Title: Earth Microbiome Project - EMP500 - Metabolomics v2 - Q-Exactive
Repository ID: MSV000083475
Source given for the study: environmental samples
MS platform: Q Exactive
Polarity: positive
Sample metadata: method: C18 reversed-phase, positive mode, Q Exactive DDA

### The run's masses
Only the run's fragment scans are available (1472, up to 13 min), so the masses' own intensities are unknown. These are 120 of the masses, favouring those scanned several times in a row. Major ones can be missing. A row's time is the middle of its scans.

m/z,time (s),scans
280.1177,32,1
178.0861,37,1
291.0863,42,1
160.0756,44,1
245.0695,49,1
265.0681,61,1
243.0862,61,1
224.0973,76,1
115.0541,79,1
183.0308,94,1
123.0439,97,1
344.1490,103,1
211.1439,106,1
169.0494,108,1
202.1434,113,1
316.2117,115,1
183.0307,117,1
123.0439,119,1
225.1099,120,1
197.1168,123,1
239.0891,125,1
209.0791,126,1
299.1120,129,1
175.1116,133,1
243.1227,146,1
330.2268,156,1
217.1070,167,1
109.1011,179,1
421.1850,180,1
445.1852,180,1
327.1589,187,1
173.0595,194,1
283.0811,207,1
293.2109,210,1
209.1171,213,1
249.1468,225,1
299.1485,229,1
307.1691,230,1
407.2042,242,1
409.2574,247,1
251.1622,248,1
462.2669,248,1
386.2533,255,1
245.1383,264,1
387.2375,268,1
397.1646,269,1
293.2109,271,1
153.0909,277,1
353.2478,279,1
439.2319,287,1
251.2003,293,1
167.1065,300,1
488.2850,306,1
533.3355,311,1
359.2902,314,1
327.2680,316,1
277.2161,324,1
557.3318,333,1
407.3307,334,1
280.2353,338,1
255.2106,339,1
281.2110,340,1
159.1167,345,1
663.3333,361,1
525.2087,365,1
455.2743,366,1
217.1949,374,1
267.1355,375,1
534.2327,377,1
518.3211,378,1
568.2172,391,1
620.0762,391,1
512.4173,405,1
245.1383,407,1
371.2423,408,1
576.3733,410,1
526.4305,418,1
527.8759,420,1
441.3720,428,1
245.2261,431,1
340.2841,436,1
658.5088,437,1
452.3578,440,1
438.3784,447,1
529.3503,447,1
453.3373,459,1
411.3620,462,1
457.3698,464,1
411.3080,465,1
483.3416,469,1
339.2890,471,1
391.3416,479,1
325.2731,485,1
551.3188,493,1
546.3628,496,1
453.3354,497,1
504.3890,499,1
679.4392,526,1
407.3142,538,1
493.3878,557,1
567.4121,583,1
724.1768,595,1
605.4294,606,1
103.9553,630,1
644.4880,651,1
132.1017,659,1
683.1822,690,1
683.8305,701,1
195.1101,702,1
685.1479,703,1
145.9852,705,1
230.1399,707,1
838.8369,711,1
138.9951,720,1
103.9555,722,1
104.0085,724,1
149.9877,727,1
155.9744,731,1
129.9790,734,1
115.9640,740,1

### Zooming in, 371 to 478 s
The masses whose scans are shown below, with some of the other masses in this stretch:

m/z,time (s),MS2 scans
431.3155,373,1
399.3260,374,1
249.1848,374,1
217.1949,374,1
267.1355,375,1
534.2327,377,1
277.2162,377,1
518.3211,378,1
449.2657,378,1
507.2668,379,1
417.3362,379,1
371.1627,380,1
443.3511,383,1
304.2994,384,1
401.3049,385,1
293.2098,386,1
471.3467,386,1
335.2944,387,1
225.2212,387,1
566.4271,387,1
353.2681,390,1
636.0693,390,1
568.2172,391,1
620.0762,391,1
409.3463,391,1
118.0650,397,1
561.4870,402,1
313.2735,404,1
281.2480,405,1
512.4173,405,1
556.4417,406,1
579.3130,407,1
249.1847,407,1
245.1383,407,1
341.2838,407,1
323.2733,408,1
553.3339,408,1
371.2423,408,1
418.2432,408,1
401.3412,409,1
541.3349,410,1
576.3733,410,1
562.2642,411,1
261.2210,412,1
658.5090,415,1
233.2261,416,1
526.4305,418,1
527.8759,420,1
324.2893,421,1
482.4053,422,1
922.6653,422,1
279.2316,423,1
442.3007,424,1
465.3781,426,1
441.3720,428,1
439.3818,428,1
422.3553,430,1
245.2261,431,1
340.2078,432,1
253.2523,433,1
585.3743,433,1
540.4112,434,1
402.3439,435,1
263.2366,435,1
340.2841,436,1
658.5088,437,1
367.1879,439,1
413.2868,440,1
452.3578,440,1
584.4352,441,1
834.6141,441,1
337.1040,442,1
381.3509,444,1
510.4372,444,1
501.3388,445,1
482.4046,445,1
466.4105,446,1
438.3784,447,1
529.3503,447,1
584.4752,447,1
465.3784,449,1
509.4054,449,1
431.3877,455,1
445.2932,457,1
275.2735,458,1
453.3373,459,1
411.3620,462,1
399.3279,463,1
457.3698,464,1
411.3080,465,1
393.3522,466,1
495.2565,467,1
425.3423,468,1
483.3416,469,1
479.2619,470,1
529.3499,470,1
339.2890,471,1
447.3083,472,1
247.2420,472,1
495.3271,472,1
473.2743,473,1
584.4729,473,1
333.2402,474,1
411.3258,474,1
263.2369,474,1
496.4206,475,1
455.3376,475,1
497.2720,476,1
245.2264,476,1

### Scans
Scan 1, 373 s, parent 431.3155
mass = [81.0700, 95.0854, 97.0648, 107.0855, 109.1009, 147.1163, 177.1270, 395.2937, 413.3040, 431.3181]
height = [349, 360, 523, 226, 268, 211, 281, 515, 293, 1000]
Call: C27H42O4, [M+H]+: CC(CCCC(C)C1CCC2C3C(O)C=C4CC(=O)CCC4(C)C3CCC12C)C(=O)O or an isomer (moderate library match).

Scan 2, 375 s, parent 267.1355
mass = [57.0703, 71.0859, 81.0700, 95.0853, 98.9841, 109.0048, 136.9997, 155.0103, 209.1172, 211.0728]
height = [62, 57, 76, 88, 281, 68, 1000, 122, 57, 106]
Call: Ion C11H24O5P+, likely [M+H]+ of C11H23O5P; structure open. Class: Organic phosphonic acids and derivatives.

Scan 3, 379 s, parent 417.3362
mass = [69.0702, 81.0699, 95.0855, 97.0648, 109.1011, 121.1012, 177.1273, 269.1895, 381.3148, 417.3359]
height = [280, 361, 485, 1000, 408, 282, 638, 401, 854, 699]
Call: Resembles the [M+H-H2O]+ spectrum of cholestan-6-oxo-3,5-diol (LMST01010126) (CC(C)CCCC(C)C1CCC2C3CC(=O)C4(O)CC(O)CCC4(C)C3CCC12C, m/z 401.3414); the precursor differs by +O. That gives C27H45O3+. Probably an extra oxygen (hydroxylated or oxidized form); the site is not known. The link is tentative.

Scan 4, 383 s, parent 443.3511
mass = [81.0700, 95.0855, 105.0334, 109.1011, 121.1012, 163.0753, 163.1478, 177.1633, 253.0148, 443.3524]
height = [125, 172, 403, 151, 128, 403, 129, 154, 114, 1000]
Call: Fragment formulas: 163.0753 C10H11O2+, 105.0334 C7H5O+. Ion formula C29H47O3+; adduct and structure open.

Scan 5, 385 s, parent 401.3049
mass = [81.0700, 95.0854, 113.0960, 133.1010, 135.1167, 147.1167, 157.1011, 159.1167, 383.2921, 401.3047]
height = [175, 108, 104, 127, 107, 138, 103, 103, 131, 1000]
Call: Fragment formulas: 147.1167 C11H15+, 81.0700 C6H9+. Ion formula C26H41O3+; adduct and structure open. Class: Steroids and steroid derivatives.
Chance of each structure for C26H40O3 [M+H]+: 7% CCC(=O)CCC(C)C1CCC2C3CCC4=CC(=O)CCC4(C)C3(O)CCC12C; 6% CCC(=O)CCC(C)C1CCC2C3C(=O)C=C4CC(O)CCC4(C)C3CCC12C (in silico); 87% something else

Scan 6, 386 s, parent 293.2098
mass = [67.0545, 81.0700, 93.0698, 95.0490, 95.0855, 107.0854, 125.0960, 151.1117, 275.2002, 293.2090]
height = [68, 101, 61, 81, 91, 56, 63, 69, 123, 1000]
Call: FA 18:3;O2, C18H30O4, [M+H-H2O]+ (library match). The places of the oxygens and of any double bond are not determined. (fatty acid)

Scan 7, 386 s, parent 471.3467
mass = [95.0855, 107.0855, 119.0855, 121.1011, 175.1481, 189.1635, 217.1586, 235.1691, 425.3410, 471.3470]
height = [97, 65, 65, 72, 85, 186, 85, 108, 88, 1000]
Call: Tentative: enoxolone (C30H46O4, [M+H]+), CC1(C(=O)O)CCC2(C)CCC3(C)C(=CC(=O)C4C5(C)CCC(O)C(C)(C)C5CCC43C)C2C1, or a close isomer. Alternative with the same formula: CC1(C(=O)O)CCC2(C)CCC3(C)C(=C2C1)CC(=O)C1C2(C)CCC(O)C(C)(C)C2CCC13C. Belongs to Prenol lipids.

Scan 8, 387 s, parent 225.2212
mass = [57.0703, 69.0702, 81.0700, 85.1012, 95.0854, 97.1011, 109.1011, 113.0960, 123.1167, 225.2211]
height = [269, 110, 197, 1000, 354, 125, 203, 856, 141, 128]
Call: Ion formula C15H29O+; adduct and structure open.

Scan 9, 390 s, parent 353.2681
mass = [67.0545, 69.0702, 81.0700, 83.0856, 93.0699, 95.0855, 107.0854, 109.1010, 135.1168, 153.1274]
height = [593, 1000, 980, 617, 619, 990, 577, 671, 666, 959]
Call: Level 3: C21H36O4 | [M+H]+ | MG 18:3 or isomer. The chain is known only by its carbons and double bonds. Belongs to monoacylglycerol.

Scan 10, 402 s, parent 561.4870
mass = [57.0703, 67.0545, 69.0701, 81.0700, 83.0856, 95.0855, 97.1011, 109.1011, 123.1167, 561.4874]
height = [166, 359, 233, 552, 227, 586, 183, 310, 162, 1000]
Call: Ion formula C36H65O4+; adduct and structure open.

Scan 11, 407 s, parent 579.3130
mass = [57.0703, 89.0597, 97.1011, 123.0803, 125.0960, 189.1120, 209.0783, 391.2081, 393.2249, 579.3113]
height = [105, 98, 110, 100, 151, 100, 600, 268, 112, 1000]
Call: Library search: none. Formula candidates: C29H48NaO10+, score 0.19. Small ions: 125.0960 C8H13O+, 123.0803 C8H11O+, 97.1011 C7H13+, 89.0597 C4H9O2+, 57.0703 C4H9+.

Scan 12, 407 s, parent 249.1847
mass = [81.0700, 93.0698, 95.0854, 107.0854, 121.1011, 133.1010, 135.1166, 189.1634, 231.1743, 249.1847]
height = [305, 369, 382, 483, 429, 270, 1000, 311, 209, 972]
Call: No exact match. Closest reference: FA 18:3;O ([M+H-H2O]+ 277.2162), shifted by -28.0313 (-C2H4). That gives C16H25O2+. The link is tentative.

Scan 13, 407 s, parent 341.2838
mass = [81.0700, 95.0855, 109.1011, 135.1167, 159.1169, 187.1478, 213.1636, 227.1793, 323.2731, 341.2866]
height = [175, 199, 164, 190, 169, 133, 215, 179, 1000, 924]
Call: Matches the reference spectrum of Lithocholic acid. Formula C24H40O3, ion [M+H-2H2O]+, structure CC(CCC(=O)O)C1CCC2C3CCC4CC(O)CCC4(C)C3CCC12C. Compound class: Steroids and steroid derivatives.

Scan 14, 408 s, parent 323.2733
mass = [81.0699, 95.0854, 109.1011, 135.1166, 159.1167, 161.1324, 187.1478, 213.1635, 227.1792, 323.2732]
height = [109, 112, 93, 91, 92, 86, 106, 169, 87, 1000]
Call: Assigned ions: 213.1635 C16H21+, 95.0854 C7H11+. Ion formula C24H35+; adduct and structure open.

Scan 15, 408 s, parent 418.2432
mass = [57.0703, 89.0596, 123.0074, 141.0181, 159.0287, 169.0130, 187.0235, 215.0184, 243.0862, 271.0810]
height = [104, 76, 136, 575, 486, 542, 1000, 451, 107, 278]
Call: Ion C20H36NO8+, likely [M+NH4]+ of C20H32O8; structure open. Class: Carboxylic acids and derivatives.

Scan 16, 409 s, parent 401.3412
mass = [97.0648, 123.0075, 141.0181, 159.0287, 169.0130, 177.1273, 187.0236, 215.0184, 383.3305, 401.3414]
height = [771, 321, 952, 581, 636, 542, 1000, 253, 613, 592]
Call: Best ion formula, uncertain: C27H45O2+.

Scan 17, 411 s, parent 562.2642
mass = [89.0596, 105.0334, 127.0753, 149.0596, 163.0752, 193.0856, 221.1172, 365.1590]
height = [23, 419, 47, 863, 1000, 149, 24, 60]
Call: Assigned ions: 163.0752 C10H11O2+, 149.0596 C9H9O2+. Ion C29H40NO10+, likely [M+NH4]+ of C29H36O10; structure open. Class: Benzene and substituted derivatives.

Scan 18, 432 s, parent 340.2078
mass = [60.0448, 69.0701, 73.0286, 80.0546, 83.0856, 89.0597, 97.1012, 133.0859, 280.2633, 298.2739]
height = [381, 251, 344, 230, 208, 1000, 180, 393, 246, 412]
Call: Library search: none. Formula: undetermined. Small ions: 133.0859 C6H13O3+, 89.0597 C4H9O2+, 73.0286 C3H5O2+, 69.0701 C5H9+, 60.0448 C2H6NO+.

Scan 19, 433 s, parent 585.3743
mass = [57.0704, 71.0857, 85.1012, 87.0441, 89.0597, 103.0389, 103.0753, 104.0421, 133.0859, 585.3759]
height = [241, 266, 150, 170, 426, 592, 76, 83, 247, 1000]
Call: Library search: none. Formula candidates: C30H53N2O9+, score 0.40; C28H58O10P+, score 0.13. Small ions: 133.0859 C6H13O3+, 103.0389 C4H7O3+, 89.0597 C4H9O2+, 71.0857 C5H11+, 57.0704 C4H9+.

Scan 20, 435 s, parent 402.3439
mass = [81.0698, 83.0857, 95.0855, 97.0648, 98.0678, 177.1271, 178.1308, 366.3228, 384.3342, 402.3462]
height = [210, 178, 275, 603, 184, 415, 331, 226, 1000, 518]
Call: Best ion formula, uncertain: C27H45O2+. The selected precursor is its M+1 isotope peak.

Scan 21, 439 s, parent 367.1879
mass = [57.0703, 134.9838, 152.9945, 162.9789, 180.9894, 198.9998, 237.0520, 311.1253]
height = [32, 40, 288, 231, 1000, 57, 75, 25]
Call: Ion C16H32O7P+, likely [M+H]+ of C16H31O7P; structure open. Class: Organic phosphonic acids and derivatives.
Chance of each structure for C16H31O7P [M+H]+: 7% CCCCOC(=O)CC(C(=O)O)P(=O)(OCCCC)OCCCC (in silico); 5% CCCCOC(=O)CC(C(=O)OCCCC)P(=O)(OCC)OCC (in silico); 88% something else

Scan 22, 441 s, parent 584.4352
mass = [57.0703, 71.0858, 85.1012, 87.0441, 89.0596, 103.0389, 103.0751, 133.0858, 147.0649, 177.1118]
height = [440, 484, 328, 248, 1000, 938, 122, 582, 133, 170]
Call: Ion C29H62NO10+, likely [M+NH4]+ of C29H58O10; structure open. Class: Carboxylic acids and derivatives.
Chance of each structure for C29H58O10 [M+NH4]+: 50% CCCCCCCCCCCCCOCCOCCOCCOCCOCCOCCOCCOCC(=O)O; 50% something else

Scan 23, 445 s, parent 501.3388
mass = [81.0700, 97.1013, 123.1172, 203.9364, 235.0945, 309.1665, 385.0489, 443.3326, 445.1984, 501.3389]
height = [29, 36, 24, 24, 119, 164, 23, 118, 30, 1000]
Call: Ion formula C25H50NaO8+; adduct and structure open. Class: Carboxylic acids and derivatives. A better scan would help confirm this.

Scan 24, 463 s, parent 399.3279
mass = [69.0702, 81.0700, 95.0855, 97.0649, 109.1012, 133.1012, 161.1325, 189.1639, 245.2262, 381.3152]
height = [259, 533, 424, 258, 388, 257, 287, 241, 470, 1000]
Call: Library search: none. Formula: undetermined. Small ions: 161.1325 C12H17+, 109.1012 C8H13+, 95.0855 C7H11+, 81.0700 C6H9+, 69.0702 C5H9+.

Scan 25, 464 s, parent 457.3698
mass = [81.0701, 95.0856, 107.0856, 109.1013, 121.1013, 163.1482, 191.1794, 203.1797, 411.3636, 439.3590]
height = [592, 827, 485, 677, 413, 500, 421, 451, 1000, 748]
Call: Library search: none. Formula: undetermined. Neutral losses: H2O to 439.3590, CH2O2 to 411.3636. Small ions: 163.1482 C12H19+, 109.1013 C8H13+, 107.0856 C8H11+, 95.0856 C7H11+, 81.0701 C6H9+.

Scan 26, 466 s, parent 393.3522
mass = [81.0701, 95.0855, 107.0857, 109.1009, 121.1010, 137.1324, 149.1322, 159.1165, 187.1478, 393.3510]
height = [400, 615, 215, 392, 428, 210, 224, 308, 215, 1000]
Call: Best ion formula, uncertain: C29H45+.

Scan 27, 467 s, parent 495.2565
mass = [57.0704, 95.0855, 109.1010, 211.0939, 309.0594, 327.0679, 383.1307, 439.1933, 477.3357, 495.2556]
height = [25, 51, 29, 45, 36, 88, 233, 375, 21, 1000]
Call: Best ion formula, uncertain: C24H40NaO9+. Another ion of the same compound would help confirm this.

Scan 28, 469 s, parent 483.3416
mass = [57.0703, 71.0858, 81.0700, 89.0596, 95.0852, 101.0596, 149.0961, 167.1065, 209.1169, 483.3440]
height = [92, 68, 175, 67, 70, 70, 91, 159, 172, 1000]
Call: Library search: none. Formula candidates: C26H47N2O6+, score 0.46. Small ions: 149.0961 C10H13O+, 101.0596 C5H9O2+, 95.0852 C7H11+, 81.0700 C6H9+, 57.0703 C4H9+.

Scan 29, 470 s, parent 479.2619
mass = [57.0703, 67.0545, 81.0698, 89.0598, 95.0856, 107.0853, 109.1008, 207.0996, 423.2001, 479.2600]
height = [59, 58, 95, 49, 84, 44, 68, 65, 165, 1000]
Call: [M+Na]+ of C24H40O8; best candidate, uncertain: CC(C)(C)OC(=O)CCOCCOCCOCCOCCOCCOCc1ccccc1. A better scan would help confirm this.
Chance of each structure for C24H40O8 [M+Na]+: 53% CC(C)(C)OC(=O)CCOCCOCCOCCOCCOCCOCc1ccccc1; 47% something else

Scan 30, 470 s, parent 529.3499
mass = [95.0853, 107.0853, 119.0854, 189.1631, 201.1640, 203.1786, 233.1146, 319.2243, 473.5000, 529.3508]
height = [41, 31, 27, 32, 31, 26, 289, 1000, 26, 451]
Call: Ion C30H50NaO6+, likely [M+Na]+ of C30H50O6; structure open. A better scan would help confirm this.

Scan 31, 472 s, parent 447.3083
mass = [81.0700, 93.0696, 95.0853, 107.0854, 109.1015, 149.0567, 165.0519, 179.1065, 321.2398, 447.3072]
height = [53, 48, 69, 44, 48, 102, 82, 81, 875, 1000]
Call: Fragment formulas: 321.2398 C18H34NaO3+, 179.1065 C11H15O2+, 165.0519 C7H10NaO3+, 149.0567 C7H10NaO2+. Ion C25H44NaO5+, likely [M+Na]+ of C25H44O5; structure open.

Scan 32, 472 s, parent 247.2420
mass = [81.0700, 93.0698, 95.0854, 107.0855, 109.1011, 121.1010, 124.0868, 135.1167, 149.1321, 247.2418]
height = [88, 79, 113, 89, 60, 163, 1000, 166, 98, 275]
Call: Peaks explained: 149.1321 C11H17+, 135.1167 C10H15+, 95.0854 C7H11+. Ion formula C18H31+; adduct and structure open. Some main peaks are unassigned, so the spectrum may be mixed.

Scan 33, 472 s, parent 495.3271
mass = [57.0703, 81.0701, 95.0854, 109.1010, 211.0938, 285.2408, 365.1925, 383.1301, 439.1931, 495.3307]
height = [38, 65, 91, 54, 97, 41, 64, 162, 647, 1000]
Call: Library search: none. Formula: undetermined. Small ions: 109.1010 C8H13+, 95.0854 C7H11+, 81.0701 C6H9+, 57.0703 C4H9+.

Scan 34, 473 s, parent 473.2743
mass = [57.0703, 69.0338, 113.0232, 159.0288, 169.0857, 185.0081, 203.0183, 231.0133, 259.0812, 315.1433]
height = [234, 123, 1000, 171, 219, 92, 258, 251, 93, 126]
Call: Ion C24H41O9+, likely [M+H]+ of C24H40O9; structure open. Class: Carboxylic acids and derivatives.
Chance of each structure for C24H40O9 [M+H]+: 15% tetrabutyl oxolane-2,3,4,5-tetracarboxylate, CCCCOC(=O)C1OC(C(=O)OCCCC)C(C(=O)OCCCC)C1C(=O)OCCCC; 13% tetrakis(2-methylpropyl) oxolane-2,3,4,5-tetracarboxylate, CC(C)COC(=O)C1OC(C(=O)OCC(C)C)C(C(=O)OCC(C)C)C1C(=O)OCC(C)C; 72% something else

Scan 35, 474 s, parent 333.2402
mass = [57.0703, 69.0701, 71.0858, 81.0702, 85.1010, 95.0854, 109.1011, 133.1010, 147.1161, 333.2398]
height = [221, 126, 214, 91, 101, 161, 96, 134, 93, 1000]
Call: Tentatively the lipid FA 18:2;O methyl ester (C19H34O3, [M+Na]+). Another ion of the same compound would help confirm this.

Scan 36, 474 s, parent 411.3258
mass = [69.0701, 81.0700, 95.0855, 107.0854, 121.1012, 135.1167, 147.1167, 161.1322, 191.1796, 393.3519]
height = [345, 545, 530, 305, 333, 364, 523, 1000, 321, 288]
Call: Best ion formula, uncertain: C28H43O2+.

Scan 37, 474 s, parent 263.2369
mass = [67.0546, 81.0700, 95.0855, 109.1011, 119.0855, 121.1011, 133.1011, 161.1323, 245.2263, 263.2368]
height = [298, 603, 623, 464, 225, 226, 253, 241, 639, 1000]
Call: Ion formula C18H31O+; adduct and structure open. Class: Fatty Acyls.

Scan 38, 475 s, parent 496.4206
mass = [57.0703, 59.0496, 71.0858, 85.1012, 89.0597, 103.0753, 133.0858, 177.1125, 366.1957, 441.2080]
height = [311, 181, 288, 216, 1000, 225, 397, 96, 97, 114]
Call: Tentatively 3,6,9,12,15,18-Hexaoxadotriacontan-1-ol, CCCCCCCCCCCCCCOCCOCCOCCOCCOCCOCCO or a related isomer (C26H54O7, [M+NH4]+). Class: Organooxygen compounds.

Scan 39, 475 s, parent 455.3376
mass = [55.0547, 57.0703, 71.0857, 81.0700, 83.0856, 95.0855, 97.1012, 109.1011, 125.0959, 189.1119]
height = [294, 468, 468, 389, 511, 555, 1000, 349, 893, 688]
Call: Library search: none. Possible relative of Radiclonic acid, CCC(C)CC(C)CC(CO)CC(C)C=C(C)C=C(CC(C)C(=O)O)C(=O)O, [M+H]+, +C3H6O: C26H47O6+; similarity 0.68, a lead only. Formula candidates: C26H47O6+, score 0.48. Small ions: 125.0959 C8H13O+, 97.1012 C7H13+, 95.0855 C7H11+, 83.0856 C6H11+, 57.0703 C4H9+.

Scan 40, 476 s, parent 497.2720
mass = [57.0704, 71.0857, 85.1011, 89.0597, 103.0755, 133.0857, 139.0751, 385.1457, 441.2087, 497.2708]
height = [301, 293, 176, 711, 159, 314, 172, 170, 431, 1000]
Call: Ion C24H42NaO9+, likely [M+Na]+ of C24H42O9; structure open. A better scan would help confirm this.

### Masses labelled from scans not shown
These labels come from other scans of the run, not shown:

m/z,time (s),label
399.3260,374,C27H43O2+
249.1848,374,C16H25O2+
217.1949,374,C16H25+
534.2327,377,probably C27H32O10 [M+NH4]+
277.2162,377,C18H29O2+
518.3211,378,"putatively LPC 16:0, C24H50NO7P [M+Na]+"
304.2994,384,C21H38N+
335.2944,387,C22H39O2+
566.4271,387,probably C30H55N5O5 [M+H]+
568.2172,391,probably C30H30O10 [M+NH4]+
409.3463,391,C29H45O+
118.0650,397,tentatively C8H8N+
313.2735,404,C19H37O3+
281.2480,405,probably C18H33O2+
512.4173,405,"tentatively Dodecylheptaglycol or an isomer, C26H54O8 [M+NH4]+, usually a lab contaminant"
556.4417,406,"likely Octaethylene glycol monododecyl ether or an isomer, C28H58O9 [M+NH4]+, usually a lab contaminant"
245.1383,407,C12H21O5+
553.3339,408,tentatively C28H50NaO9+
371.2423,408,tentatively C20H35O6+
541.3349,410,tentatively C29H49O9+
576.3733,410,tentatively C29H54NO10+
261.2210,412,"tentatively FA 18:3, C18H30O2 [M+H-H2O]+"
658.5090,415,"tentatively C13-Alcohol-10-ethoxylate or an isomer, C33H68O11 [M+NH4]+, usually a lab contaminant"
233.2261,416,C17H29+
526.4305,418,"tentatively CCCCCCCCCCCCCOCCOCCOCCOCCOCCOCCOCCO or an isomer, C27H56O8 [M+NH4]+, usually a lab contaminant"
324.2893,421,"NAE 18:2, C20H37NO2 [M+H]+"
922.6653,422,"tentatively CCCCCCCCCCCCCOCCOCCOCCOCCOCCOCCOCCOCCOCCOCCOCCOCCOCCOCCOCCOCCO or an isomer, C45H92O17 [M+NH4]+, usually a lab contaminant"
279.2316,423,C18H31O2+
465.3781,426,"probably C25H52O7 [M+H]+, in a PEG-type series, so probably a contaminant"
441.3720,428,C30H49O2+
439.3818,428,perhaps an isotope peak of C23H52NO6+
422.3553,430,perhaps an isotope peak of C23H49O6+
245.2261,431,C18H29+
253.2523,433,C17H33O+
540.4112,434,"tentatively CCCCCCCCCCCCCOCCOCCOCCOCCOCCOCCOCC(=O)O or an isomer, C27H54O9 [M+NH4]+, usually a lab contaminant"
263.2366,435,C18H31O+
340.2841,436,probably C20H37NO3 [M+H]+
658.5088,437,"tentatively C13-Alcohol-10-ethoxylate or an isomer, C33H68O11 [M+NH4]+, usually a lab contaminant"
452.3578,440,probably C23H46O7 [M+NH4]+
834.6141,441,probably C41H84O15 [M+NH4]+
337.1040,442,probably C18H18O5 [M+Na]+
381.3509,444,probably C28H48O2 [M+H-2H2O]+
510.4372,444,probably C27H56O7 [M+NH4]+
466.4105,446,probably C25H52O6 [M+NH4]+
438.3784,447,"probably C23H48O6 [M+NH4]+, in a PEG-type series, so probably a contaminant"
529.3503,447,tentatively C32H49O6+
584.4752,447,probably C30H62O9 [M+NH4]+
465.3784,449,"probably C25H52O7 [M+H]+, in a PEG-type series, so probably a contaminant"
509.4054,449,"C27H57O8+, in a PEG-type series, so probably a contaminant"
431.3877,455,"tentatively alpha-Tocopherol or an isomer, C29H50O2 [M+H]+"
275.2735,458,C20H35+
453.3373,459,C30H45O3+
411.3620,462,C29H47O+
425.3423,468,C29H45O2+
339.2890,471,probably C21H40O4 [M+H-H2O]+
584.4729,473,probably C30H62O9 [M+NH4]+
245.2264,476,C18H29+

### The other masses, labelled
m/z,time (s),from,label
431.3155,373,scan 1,"tentatively CC(CCCC(C)C1CCC2C3C(O)C=C4CC(=O)CCC4(C)C3CCC12C)C(=O)O or an isomer, C27H42O4 [M+H]+"
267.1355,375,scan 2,probably C11H23O5P [M+H]+
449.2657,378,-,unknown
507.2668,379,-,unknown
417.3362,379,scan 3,C27H45O3+
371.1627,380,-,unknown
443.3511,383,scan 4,C29H47O3+
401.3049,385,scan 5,C26H41O3+
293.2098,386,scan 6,"putatively FA 18:3;O2, C18H30O4 [M+H-H2O]+"
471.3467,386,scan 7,"tentatively enoxolone or an isomer, C30H46O4 [M+H]+"
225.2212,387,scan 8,C15H29O+
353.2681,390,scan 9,"tentatively MG 18:3 or an isomer, C21H36O4 [M+H]+"
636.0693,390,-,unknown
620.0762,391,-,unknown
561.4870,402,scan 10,C36H65O4+
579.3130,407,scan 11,unknown
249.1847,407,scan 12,C16H25O2+
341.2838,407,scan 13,"putatively Lithocholic acid, C24H40O3 [M+H-2H2O]+"
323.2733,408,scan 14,C24H35+
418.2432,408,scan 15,probably C20H32O8 [M+NH4]+
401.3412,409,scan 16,tentatively C27H45O2+
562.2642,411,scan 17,probably C29H36O10 [M+NH4]+
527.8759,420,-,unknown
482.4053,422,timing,"probably [M+NH4]+ of the molecule that gives 465.3781 (C25H52O7), in a PEG-type series, so probably a contaminant"
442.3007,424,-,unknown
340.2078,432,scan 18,unknown
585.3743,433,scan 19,unknown
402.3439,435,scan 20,perhaps an isotope peak of C27H45O2+
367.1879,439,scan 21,probably C16H31O7P [M+H]+
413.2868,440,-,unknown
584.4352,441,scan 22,probably C29H58O10 [M+NH4]+
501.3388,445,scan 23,probably C25H50NaO8+
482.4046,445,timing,"probably [M+NH4]+ of the molecule that gives 465.3784 (C25H52O7), in a PEG-type series, so probably a contaminant"
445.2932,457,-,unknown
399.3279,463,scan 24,unknown
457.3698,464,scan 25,unknown
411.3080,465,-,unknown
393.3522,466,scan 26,tentatively C29H45+
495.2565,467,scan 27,tentatively C24H40NaO9+
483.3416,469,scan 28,unknown
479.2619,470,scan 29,"tentatively CC(C)(C)OC(=O)CCOCCOCCOCCOCCOCCOCc1ccccc1, C24H40O8 [M+Na]+, usually a lab contaminant"
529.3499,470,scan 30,probably C30H50O6 [M+Na]+
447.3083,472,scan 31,probably C25H44O5 [M+Na]+
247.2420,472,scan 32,probably C18H31+ (the spectrum may be mixed)
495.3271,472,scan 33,unknown
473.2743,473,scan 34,probably C24H40O9 [M+H]+
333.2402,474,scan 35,"tentatively FA 18:2;O methyl ester, C19H34O3 [M+Na]+"
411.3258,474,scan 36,tentatively C28H43O2+
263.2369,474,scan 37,C18H31O+
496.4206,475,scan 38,"tentatively 3,6,9,12,15,18-Hexaoxadotriacontan-1-ol or an isomer, C26H54O7 [M+NH4]+, usually a lab contaminant"
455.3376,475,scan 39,unknown
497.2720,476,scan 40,probably C24H42O9 [M+Na]+

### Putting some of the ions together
- At 426 s, 2 masses probably come from one molecule, C25H52O7, in a PEG-type series, so probably a contaminant: 465.3781 [M+H]+ and 482.4053 [M+NH4]+.
- At 449 s, 2 masses probably come from one molecule, C25H52O7, in a PEG-type series, so probably a contaminant: 465.3784 [M+H]+ and 482.4046 [M+NH4]+.